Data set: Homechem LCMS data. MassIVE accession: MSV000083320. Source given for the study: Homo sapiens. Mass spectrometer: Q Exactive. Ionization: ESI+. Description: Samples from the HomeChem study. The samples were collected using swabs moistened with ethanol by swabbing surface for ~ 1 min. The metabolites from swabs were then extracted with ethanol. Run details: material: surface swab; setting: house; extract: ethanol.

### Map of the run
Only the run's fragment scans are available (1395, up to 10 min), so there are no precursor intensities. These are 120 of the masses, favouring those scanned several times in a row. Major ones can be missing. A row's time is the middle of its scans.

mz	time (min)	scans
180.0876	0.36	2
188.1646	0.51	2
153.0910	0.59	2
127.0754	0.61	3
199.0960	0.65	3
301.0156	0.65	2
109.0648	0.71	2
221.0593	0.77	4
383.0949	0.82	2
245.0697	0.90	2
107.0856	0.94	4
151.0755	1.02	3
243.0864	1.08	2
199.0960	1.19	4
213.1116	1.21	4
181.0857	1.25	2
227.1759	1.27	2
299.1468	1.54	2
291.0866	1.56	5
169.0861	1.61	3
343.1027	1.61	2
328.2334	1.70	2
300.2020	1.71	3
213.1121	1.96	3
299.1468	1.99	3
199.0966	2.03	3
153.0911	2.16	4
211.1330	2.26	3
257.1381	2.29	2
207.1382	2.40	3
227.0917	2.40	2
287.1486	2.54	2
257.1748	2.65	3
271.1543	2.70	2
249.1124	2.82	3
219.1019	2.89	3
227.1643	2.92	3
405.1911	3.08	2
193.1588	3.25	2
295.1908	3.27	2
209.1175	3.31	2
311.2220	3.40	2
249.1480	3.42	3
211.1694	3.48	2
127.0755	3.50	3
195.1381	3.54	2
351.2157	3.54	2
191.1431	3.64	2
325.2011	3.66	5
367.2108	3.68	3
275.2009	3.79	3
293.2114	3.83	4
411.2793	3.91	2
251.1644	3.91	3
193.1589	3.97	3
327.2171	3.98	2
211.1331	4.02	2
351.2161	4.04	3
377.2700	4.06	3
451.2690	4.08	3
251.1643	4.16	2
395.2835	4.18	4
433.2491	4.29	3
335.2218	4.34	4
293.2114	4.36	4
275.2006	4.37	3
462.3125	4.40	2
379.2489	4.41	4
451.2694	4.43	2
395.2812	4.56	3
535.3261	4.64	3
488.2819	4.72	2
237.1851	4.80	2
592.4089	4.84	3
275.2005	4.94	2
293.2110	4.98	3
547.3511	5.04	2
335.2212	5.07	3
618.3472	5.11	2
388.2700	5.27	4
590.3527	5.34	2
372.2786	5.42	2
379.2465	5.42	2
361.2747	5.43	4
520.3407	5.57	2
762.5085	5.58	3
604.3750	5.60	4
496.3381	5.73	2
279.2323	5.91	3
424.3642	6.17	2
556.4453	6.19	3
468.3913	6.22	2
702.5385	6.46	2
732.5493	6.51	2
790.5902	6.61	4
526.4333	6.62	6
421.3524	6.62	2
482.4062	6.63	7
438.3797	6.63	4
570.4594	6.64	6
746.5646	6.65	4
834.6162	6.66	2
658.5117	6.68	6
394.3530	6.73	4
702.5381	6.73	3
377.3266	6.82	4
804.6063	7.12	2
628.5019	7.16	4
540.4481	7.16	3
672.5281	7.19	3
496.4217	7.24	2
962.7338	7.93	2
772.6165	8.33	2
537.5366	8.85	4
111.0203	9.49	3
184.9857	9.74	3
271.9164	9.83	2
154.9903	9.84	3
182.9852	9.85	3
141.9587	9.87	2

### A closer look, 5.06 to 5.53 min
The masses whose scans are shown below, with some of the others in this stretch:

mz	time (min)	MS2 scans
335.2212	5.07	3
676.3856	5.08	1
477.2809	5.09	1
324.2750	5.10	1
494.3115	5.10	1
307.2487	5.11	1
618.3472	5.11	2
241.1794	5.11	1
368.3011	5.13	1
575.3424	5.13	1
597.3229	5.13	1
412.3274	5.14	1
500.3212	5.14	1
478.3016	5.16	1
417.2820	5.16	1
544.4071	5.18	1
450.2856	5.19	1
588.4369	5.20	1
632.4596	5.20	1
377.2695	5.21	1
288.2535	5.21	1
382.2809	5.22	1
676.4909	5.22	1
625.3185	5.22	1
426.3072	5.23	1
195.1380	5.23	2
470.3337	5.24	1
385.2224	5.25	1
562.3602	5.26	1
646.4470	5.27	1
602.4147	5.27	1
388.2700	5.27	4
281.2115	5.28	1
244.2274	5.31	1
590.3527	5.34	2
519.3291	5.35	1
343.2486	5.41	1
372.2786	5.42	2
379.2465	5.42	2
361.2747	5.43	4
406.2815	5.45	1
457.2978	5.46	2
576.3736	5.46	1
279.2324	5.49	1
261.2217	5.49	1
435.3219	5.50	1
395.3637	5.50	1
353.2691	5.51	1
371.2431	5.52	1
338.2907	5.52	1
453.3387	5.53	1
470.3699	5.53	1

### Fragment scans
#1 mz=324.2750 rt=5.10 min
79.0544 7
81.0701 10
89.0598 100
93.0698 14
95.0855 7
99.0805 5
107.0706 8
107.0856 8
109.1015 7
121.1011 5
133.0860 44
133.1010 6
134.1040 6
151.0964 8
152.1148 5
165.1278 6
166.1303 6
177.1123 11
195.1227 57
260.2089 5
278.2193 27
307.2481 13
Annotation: Tentatively CCCCCCCCOCCOCCOCCOCCO (C16H34O5, [M+NH4]+). Estimated probability 0.58. Likely class: Organooxygen compounds.
Peaks:
- 79.0544 C6H7+
- 81.0701 C6H9+
- 89.0598 C4H9O2+
- 93.0698 C7H9+
- 95.0855 C7H11+
- 99.0805 C6H11O+
- 107.0706 C4H11O3+
- 107.0856 C8H11+
- 109.1015 C8H13+
- 121.1011 C9H13+
- 133.0860 C6H13O3+
- 133.1010 C10H13+
- 151.0964 C6H15O4+ (C10H23NO lost)
- 165.1278 C11H17O+
- 177.1123 C8H17O4+
- 195.1227 C8H19O5+ (C8H19N lost)
- 307.2481 C16H35O5+ (NH3 lost)
Ranked candidates for C16H34O5 [M+NH4]+:
- CCCCCCCCOCCOCCOCCOCCO (58%)
- something else (42%)

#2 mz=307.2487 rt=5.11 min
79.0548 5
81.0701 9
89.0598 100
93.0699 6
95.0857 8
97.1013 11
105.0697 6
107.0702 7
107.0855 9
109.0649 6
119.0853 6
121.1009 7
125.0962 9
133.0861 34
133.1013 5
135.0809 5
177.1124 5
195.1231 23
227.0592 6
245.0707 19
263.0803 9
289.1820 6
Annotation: Appears at about the same time as scan 1, and the two masses fit one molecule, C16H34O5, as [M+NH4]+ there and [M+H]+ here. That would make the ion C16H35O5+.
Peaks:
- 79.0548 C6H7+
- 81.0701 C6H9+
- 89.0598 C4H9O2+
- 93.0699 C7H9+
- 95.0857 C7H11+
- 97.1013 C7H13+
- 105.0697 C8H9+
- 107.0702 C4H11O3+
- 107.0855 C8H11+
- 109.0649 C7H9O+
- 119.0853 C9H11+
- 121.1009 C9H13+
- 125.0962 C8H13O+
- 133.0861 C6H13O3+ (C10H22O2 lost)
- 133.1013 C10H13+
- 135.0809 C9H11O+
- 177.1124 C8H17O4+ (C8H18O lost)
- 195.1231 C8H19O5+ (C8H16 lost)
Ranked candidates for C16H34O5 [M+H]+:
- CCCCCCCCOCCOCCOCCOCCO (43%)
- 2-[2-[2-[2-(3-methylheptoxy)ethoxy]ethoxy]ethoxy]ethanol, CCCCC(C)CCOCCOCCOCCOCCO (3%)
- 2-[2-[2-[2-(2-methylheptoxy)ethoxy]ethoxy]ethoxy]ethanol, CCCCCC(C)COCCOCCOCCOCCO (3%)
- something else (51%)

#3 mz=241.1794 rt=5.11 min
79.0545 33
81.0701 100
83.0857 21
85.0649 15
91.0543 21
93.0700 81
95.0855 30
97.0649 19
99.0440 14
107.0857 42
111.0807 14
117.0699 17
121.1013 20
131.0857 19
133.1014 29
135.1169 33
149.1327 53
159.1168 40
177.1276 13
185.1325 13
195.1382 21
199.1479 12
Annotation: Tentatively the lipid FA 12:2;O ethyl ester (C14H24O3, [M+H]+). Estimated probability 0.58.
Peaks:
- 79.0545 C6H7+ (C8H18O3 lost)
- 81.0701 C6H9+ (C8H16O3 lost)
- 83.0857 C6H11+ (C8H14O3 lost)
- 85.0649 C5H9O+ (C9H16O2 lost)
- 91.0543 C7H7+
- 93.0700 C7H9+ (C7H16O3 lost)
- 95.0855 C7H11+ (C7H14O3 lost)
- 97.0649 C6H9O+ (C8H16O2 lost)
- 99.0440 C5H7O2+ (C9H18O lost)
- 107.0857 C8H11+ (C6H14O3 lost)
- 111.0807 C7H11O+ (C7H14O2 lost)
- 117.0699 C9H9+
- 121.1013 C9H13+ (C5H12O3 lost)
- 131.0857 C10H11+
- 135.1169 C10H15+ (C4H10O3 lost)
- 149.1327 C11H17+ (C3H8O3 lost)
- 159.1168 C12H15+
- 177.1276 C12H17O+
- 195.1382 C12H19O2+ (C2H6O lost)

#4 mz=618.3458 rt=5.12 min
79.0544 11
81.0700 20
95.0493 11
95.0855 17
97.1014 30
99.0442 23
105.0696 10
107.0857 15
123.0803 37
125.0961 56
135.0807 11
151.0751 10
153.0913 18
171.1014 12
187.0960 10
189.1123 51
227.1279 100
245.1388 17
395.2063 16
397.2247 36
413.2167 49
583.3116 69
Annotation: By mass alone: 171.1014 C9H15O3+, 153.0913 C9H13O2+, 135.0807 C9H11O+, 125.0961 C8H13O+, 123.0803 C8H11O+, 107.0857 C8H11+, 105.0696 C8H9+, 99.0442 C5H7O2+, 97.1014 C7H13+, 95.0855 C7H11+, 95.0493 C6H7O+, 81.0700 C6H9+, 79.0544 C6H7+.

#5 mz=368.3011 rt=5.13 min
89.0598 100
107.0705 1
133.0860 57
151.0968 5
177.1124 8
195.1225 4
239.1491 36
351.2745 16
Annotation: [M+NH4]+ of C18H38O6, probably 3,6,9,12,15-Pentaoxatricosan-1-ol, CCCCCCCCOCCOCCOCCOCCOCCO. Estimated probability 0.71. Likely class: Organooxygen compounds.
Peaks:
- 89.0598 C4H9O2+ (*CCOCCO)
- 133.0860 C6H13O3+ (*CCOCCOCCO)
- 151.0968 C6H15O4+ (*OCCOCCOCCO)
- 177.1124 C8H17O4+ (*CCOCCOCCOCCO)
- 195.1225 C8H19O5+ (*OCCOCCOCCOCCO)
- 239.1491 C10H23O6+ (*OCCOCCOCCOCCOCCO)
- 351.2745 C18H39O6+ (NH3 lost)
Ranked candidates for C18H38O6 [M+NH4]+:
- 3,6,9,12,15-Pentaoxatricosan-1-ol, CCCCCCCCOCCOCCOCCOCCOCCO (71%)
- something else (29%)

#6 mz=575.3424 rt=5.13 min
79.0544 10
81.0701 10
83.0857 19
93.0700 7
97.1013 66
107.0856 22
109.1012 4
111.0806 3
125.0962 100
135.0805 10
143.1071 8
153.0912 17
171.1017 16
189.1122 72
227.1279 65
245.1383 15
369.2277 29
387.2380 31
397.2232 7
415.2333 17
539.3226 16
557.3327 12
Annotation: Ion formula probably C29H51O11+.
Peaks:
- 79.0544 C6H7+
- 81.0701 C6H9+
- 83.0857 C6H11+
- 93.0700 C7H9+
- 97.1013 C7H13+
- 107.0856 C8H11+
- 125.0962 C8H13O+
- 135.0805 C9H11O+
- 143.1071 C8H15O2+
- 153.0912 C9H13O2+
- 171.1017 C9H15O3+
- 189.1122 C9H17O4+
- 227.1279 C12H19O4+
- 245.1383 C12H21O5+
- 369.2277 C20H33O6+
- 387.2380 C20H35O7+ (C9H16O4 lost)
- 397.2232 C21H33O7+ (C8H18O4 lost)
- 415.2333 C21H35O8+ (C8H16O3 lost)
- 539.3226 C29H47O9+ (2 H2O lost)
- 557.3327 C29H49O10+ (H2O lost)

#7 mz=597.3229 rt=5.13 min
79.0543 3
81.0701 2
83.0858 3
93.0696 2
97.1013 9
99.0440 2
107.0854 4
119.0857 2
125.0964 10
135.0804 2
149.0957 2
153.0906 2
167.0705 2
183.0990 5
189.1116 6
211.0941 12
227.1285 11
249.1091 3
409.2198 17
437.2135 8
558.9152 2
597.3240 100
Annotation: Ion formula probably C29H50NaO11+.
Peaks:
- 79.0543 C6H7+
- 81.0701 C6H9+
- 83.0858 C6H11+
- 93.0696 C7H9+
- 97.1013 C7H13+
- 99.0440 C5H7O2+
- 107.0854 C8H11+
- 119.0857 C9H11+
- 125.0964 C8H13O+
- 135.0804 C9H11O+
- 149.0957 C10H13O+
- 153.0906 C9H13O2+
- 167.0705 C9H11O3+
- 183.0990 C8H16NaO3+
- 189.1116 C9H17O4+
- 211.0941 C9H16NaO4+
- 227.1285 C12H19O4+
- 249.1091 C12H18NaO4+
- 409.2198 C20H34NaO7+ (C9H16O4 lost)
- 437.2135 C21H34NaO8+ (C8H16O3 lost)
- 597.3240 C29H50NaO11+ precursor

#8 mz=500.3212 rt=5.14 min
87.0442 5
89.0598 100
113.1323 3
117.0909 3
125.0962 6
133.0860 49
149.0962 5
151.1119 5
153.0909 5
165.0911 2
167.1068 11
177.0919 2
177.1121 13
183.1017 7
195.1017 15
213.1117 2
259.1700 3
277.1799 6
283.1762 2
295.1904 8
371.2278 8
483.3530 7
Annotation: Likely formula C26H42O8 ([M+NH4]+, ion C26H46NO8+). This ion alone may not settle the call. Estimated probability 0.77.
Peaks:
- 87.0442 C4H7O2+
- 89.0598 C4H9O2+
- 125.0962 C8H13O+
- 133.0860 C6H13O3+
- 149.0962 C10H13O+
- 151.1119 C10H15O+
- 153.0909 C9H13O2+
- 167.1068 C10H15O2+
- 177.1121 C8H17O4+
- 183.1017 C10H15O3+
- 195.1017 C11H15O3+
- 277.1799 C17H25O3+
- 295.1904 C17H27O4+

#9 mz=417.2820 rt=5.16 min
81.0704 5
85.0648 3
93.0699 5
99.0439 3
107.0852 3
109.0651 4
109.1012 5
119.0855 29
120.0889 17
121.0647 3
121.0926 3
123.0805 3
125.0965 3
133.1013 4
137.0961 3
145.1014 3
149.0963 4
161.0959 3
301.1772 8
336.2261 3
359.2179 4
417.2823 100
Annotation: Likely formula C20H42O7 ([M+Na]+, ion C20H42NaO7+). Estimated probability 0.92. Likely class: Organooxygen compounds. This ion alone may not settle the call.
Peaks:
- 81.0704 C6H9+
- 85.0648 C5H9O+
- 93.0699 C7H9+
- 99.0439 C5H7O2+
- 107.0852 C8H11+
- 109.0651 C7H9O+
- 109.1012 C8H13+
- 119.0855 C9H11+
- 121.0647 C8H9O+
- 123.0805 C8H11O+
- 125.0965 C8H13O+
- 133.1013 C10H13+
- 137.0961 C9H13O+
- 145.1014 C11H13+
- 149.0963 C10H13O+
- 161.0959 C11H13O+
- 417.2823 C20H42NaO7+ precursor

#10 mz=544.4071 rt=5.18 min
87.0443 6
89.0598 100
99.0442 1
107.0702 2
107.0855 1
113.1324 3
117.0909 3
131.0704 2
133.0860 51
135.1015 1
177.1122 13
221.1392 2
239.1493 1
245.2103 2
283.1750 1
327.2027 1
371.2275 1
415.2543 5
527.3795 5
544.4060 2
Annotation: Tentatively CCCCCCCCOCCOCCOCCOCCOCCOCCOCCOCCOCCO (C26H54O10, [M+NH4]+). Estimated probability 0.66. Likely class: Organooxygen compounds.
Peaks:
- 87.0443 C4H7O2+
- 89.0598 C4H9O2+
- 133.0860 C6H13O3+
- 177.1122 C8H17O4+
- 415.2543 C18H39O10+ (C8H19N lost)
- 527.3795 C26H55O10+ (NH3 lost)
- 544.4060 C26H58NO10+ precursor
Ranked candidates for C26H54O10 [M+NH4]+:
- CCCCCCCCOCCOCCOCCOCCOCCOCCOCCOCCOCCO (66%)
- CCCCC(CC)COCCOCCOCCOCCOCCOCCOCCOCCOCCO (4%)
- something else (30%)

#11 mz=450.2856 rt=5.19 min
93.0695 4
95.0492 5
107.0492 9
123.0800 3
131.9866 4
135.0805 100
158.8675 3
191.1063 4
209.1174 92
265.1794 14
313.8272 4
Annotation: The ion is C25H40NO6+. Estimated probability 1.00. Likely class: Benzene and substituted derivatives.
Peaks:
- 95.0492 C6H7O+
- 107.0492 C7H7O+
- 135.0805 C9H11O+
- 191.1063 C12H15O2+
- 209.1174 C12H17O3+
- 265.1794 C16H25O3+ (C9H15NO3 lost)

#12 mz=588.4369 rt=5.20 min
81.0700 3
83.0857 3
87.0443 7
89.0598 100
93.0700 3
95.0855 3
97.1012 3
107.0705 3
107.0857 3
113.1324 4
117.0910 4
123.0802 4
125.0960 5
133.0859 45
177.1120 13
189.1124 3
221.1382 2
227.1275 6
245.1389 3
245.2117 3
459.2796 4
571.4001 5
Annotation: By mass alone: 133.0859 C6H13O3+, 89.0598 C4H9O2+, 87.0443 C4H7O2+. Often a marker: 133.0859 (polyethylene glycol unit), 89.0598 (polyethylene glycol unit); isomers are possible.

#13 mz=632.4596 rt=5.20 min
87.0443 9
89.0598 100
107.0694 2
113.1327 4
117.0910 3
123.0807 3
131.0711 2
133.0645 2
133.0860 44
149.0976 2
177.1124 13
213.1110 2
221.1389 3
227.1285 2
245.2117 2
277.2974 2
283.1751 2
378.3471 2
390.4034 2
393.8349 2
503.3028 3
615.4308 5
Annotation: Tentatively CCCCCCCCOCCOCCOCCOCCOCCOCCOCCOCCOCCOCCOCCO (C30H62O12, [M+NH4]+). Estimated probability 0.60. Likely class: Organooxygen compounds.
Peaks:
- 87.0443 C4H7O2+
- 89.0598 C4H9O2+
- 133.0860 C6H13O3+
- 177.1124 C8H17O4+
- 615.4308 C30H63O12+ (NH3 lost)
Ranked candidates for C30H62O12 [M+NH4]+:
- CCCCCCCCOCCOCCOCCOCCOCCOCCOCCOCCOCCOCCOCCO (60%)
- something else (40%)

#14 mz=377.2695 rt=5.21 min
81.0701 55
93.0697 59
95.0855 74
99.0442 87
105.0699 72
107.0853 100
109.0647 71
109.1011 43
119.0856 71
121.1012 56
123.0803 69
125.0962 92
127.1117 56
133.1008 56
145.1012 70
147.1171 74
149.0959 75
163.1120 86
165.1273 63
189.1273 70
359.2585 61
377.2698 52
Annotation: Ion formula probably C23H37O4+. This scan alone may not settle the call. Estimated probability 0.78.
Peaks:
- 81.0701 C6H9+
- 93.0697 C7H9+
- 95.0855 C7H11+
- 99.0442 C5H7O2+
- 105.0699 C8H9+
- 107.0853 C8H11+
- 109.0647 C7H9O+
- 109.1011 C8H13+
- 119.0856 C9H11+
- 121.1012 C9H13+
- 123.0803 C8H11O+
- 125.0962 C8H13O+
- 127.1117 C8H15O+
- 133.1008 C10H13+
- 145.1012 C11H13+
- 147.1171 C11H15+
- 149.0959 C10H13O+
- 163.1120 C11H15O+
- 165.1273 C11H17O+
- 189.1273 C13H17O+ (C10H20O3 lost)
- 359.2585 C23H35O3+ (H2O lost)
- 377.2698 C23H37O4+ precursor

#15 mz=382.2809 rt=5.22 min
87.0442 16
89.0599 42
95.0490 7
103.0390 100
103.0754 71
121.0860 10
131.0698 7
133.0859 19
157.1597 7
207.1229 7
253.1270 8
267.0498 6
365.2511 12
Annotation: Ion formula probably C18H40NO7+. Estimated probability 0.71.
Peaks:
- 87.0442 C4H7O2+
- 89.0599 C4H9O2+
- 95.0490 C6H7O+
- 103.0390 C4H7O3+
- 103.0754 C5H11O2+
- 121.0860 C5H13O3+
- 131.0698 C6H11O3+
- 133.0859 C6H13O3+
- 157.1597 C10H21O+
- 207.1229 C9H19O5+ (C9H21NO2 lost)

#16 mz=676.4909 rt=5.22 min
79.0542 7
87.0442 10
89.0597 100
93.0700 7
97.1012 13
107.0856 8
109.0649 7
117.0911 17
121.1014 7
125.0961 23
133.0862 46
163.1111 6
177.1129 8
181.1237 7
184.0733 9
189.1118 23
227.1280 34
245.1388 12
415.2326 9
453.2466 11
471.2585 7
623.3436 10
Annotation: Ion formula probably C36H71NO8P+. The call may need more than this one scan. Estimated probability 0.71.
Peaks:
- 79.0542 C6H7+
- 87.0442 C4H7O2+
- 93.0700 C7H9+
- 97.1012 C7H13+
- 107.0856 C8H11+
- 109.0649 C7H9O+
- 117.0911 C6H13O2+
- 121.1014 C9H13+
- 125.0961 C8H13O+
- 163.1111 C11H15O+
- 184.0733 C5H15NO4P+
- 189.1118 C9H17O4+
- 227.1280 C12H19O4+
- 245.1388 C12H21O5+

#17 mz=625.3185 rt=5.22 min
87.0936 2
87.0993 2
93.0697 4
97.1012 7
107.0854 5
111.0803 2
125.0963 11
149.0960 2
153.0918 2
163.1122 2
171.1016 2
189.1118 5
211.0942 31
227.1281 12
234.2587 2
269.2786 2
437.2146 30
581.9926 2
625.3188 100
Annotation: Ion formula probably C30H50NaO12+.
Peaks:
- 93.0697 C7H9+
- 97.1012 C7H13+
- 107.0854 C8H11+
- 111.0803 C7H11O+
- 125.0963 C8H13O+
- 149.0960 C10H13O+
- 153.0918 C9H13O2+
- 163.1122 C11H15O+
- 171.1016 C9H15O3+
- 189.1118 C9H17O4+
- 211.0942 C9H16NaO4+
- 227.1281 C12H19O4+
- 437.2146 C21H34NaO8+ (C9H16O4 lost)
- 625.3188 C30H50NaO12+ precursor

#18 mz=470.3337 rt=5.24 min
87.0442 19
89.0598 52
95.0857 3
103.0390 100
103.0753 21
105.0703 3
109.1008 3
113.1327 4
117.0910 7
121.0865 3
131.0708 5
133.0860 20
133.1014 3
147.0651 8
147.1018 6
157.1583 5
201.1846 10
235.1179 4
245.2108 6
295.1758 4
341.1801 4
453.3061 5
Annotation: Likely formula C22H44O9 ([M+NH4]+, ion C22H48NO9+). Estimated probability 0.99.
Peaks:
- 87.0442 C4H7O2+
- 89.0598 C4H9O2+
- 103.0390 C4H7O3+
- 103.0753 C5H11O2+
- 113.1327 C8H17+
- 117.0910 C6H13O2+
- 131.0708 C6H11O3+
- 133.0860 C6H13O3+
- 147.0651 C6H11O4+
- 147.1018 C7H15O3+
- 157.1583 C10H21O+
- 201.1846 C12H25O2+
- 235.1179 C10H19O6+
- 245.2108 C14H29O3+
- 453.3061 C22H45O9+ (NH3 lost)
Ranked candidates for C22H44O9 [M+NH4]+:
- CCCCCCCCOCCOCCOCCOCCOCCOCCOCC(=O)O (47%)
- something else (53%)

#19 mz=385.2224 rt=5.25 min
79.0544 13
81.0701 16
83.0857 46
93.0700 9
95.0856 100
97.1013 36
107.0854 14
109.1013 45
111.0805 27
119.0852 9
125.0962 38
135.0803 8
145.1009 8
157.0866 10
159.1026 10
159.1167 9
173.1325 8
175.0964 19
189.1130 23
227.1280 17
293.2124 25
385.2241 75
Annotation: Formula only (level 4): ion C20H33O7+; adduct uncertain.
Peaks:
- 79.0544 C6H7+
- 81.0701 C6H9+
- 83.0857 C6H11+
- 93.0700 C7H9+
- 95.0856 C7H11+
- 97.1013 C7H13+
- 107.0854 C8H11+
- 109.1013 C8H13+
- 111.0805 C7H11O+
- 119.0852 C9H11+
- 125.0962 C8H13O+
- 135.0803 C9H11O+
- 145.1009 C11H13+
- 157.0866 C8H13O3+
- 159.1026 C8H15O3+
- 159.1167 C12H15+
- 173.1325 C13H17+
- 175.0964 C8H15O4+
- 189.1130 C9H17O4+ (C11H16O3 lost)
- 227.1280 C12H19O4+ (C8H14O3 lost)
- 293.2124 C18H29O3+ (C2H4O4 lost)
- 385.2241 C20H33O7+ precursor

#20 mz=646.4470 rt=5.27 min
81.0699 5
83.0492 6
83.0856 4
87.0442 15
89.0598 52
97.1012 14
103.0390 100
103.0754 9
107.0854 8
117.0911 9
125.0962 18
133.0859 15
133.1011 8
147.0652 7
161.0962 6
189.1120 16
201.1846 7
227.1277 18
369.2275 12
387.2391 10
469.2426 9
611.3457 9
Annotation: Ranked ion formulas (unconfirmed): C34H65NO8P+, score 0.14. By mass alone: 147.0652 C6H11O4+, 133.1011 C10H13+, 133.0859 C6H13O3+, 125.0962 C8H13O+, 117.0911 C6H13O2+, 107.0854 C8H11+, 103.0754 C5H11O2+, 103.0390 C4H7O3+, 97.1012 C7H13+, 89.0598 C4H9O2+, 87.0442 C4H7O2+, 83.0492 C5H7O+. Often a marker: 133.0859 (polyethylene glycol unit), 89.0598 (polyethylene glycol unit); isomers are possible.

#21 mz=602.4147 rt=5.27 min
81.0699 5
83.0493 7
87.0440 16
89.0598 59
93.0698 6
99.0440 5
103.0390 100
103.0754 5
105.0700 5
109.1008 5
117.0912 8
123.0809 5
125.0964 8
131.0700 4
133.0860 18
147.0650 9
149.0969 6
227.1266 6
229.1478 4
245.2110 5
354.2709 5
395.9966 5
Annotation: Likely formula C28H56O12 ([M+NH4]+, ion C28H60NO12+). Estimated probability 0.95. Likely class: Carboxylic acids and derivatives.
Peaks:
- 81.0699 C6H9+
- 83.0493 C5H7O+
- 87.0440 C4H7O2+
- 89.0598 C4H9O2+
- 93.0698 C7H9+
- 99.0440 C5H7O2+
- 103.0390 C4H7O3+
- 103.0754 C5H11O2+
- 105.0700 C8H9+
- 109.1008 C8H13+
- 117.0912 C6H13O2+
- 123.0809 C8H11O+
- 125.0964 C8H13O+
- 131.0700 C6H11O3+
- 133.0860 C6H13O3+
- 147.0650 C6H11O4+
- 149.0969 C10H13O+
- 245.2110 C14H29O3+
Ranked candidates for C28H56O12 [M+NH4]+:
- CCCCCCCCOCCOCCOCCOCCOCCOCCOCCOCCOCCOCC(=O)O (43%)
- CCCCOCCOCCOCCOCCOCCOCCOCCOCCOCCOCC(=O)OC(C)(C)C (8%)
- something else (49%)

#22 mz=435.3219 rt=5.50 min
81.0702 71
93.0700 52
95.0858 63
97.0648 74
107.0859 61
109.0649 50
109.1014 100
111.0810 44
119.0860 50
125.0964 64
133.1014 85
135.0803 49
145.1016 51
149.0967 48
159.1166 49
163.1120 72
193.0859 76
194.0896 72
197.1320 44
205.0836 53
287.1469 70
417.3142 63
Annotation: Ion formula probably C25H43N2O4+. Estimated probability 0.83.
Peaks:
- 81.0702 C6H9+
- 93.0700 C7H9+
- 95.0858 C7H11+
- 97.0648 C6H9O+
- 107.0859 C8H11+
- 109.0649 C7H9O+
- 109.1014 C8H13+
- 111.0810 C7H11O+
- 119.0860 C9H11+
- 125.0964 C8H13O+
- 133.1014 C10H13+
- 135.0803 C9H11O+
- 145.1016 C11H13+
- 149.0967 C10H13O+
- 159.1166 C12H15+
- 163.1120 C11H15O+
- 193.0859 C11H13O3+
- 197.1320 C15H17+

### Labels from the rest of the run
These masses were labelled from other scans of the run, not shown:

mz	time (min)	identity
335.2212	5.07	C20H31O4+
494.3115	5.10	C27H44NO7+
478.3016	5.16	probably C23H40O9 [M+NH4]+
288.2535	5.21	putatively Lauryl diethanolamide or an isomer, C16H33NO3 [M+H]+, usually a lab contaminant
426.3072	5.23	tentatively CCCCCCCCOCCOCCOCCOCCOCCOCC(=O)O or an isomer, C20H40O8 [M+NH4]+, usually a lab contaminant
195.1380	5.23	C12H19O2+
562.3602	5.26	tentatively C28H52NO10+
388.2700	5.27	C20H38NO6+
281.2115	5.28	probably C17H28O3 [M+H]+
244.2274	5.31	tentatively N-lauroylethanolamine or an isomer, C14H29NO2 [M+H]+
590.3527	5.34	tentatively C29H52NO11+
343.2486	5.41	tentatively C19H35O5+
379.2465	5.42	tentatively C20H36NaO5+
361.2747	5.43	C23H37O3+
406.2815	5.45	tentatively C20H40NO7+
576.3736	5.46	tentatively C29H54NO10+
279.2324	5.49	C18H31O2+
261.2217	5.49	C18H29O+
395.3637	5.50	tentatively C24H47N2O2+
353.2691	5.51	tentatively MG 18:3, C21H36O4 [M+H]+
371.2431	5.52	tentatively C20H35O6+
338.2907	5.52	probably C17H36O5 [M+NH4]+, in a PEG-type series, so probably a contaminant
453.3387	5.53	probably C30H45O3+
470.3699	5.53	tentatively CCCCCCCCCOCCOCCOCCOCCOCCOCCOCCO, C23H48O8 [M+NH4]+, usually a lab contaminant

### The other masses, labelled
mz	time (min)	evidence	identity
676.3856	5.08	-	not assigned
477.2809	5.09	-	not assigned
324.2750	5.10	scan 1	tentatively CCCCCCCCOCCOCCOCCOCCO, C16H34O5 [M+NH4]+, usually a lab contaminant
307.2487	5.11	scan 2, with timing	probably [M+H]+ of the molecule that gives 324.2750 (tentatively CCCCCCCCOCCOCCOCCOCCO), usually a lab contaminant
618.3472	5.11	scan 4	not assigned
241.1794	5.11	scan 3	tentatively FA 12:2;O ethyl ester, C14H24O3 [M+H]+
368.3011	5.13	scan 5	likely 3,6,9,12,15-Pentaoxatricosan-1-ol, C18H38O6 [M+NH4]+, usually a lab contaminant
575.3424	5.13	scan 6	tentatively C29H51O11+
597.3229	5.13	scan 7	tentatively C29H50NaO11+
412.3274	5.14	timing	probably [M+NH4]+ of the molecule that gives 417.2820 (C20H42O7)
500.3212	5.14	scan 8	probably C26H42O8 [M+NH4]+
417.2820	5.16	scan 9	probably C20H42O7 [M+Na]+
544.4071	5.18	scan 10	tentatively CCCCCCCCOCCOCCOCCOCCOCCOCCOCCOCCOCCO, C26H54O10 [M+NH4]+, usually a lab contaminant
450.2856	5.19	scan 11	C25H40NO6+
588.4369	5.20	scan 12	not assigned
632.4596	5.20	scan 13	tentatively CCCCCCCCOCCOCCOCCOCCOCCOCCOCCOCCOCCOCCOCCO, C30H62O12 [M+NH4]+, usually a lab contaminant
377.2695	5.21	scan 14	tentatively C23H37O4+
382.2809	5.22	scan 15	tentatively C18H40NO7+
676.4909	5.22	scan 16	tentatively C36H71NO8P+
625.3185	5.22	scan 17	tentatively C30H50NaO12+
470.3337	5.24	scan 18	probably C22H44O9 [M+NH4]+
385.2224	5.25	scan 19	C20H33O7+
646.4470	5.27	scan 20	not assigned
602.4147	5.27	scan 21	probably C28H56O12 [M+NH4]+
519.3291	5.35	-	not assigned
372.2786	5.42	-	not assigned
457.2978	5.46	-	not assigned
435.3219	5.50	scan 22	tentatively C25H43N2O4+

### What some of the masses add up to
- At 5.10 min, 2 masses probably come from one molecule, tentatively CCCCCCCCOCCOCCOCCOCCO (C16H34O5), usually a lab contaminant: 324.2750 [M+NH4]+ and 307.2487 [M+H]+.
- At 5.16 min, 2 masses probably come from one molecule, C20H42O7: 417.2820 [M+Na]+ and 412.3274 [M+NH4]+.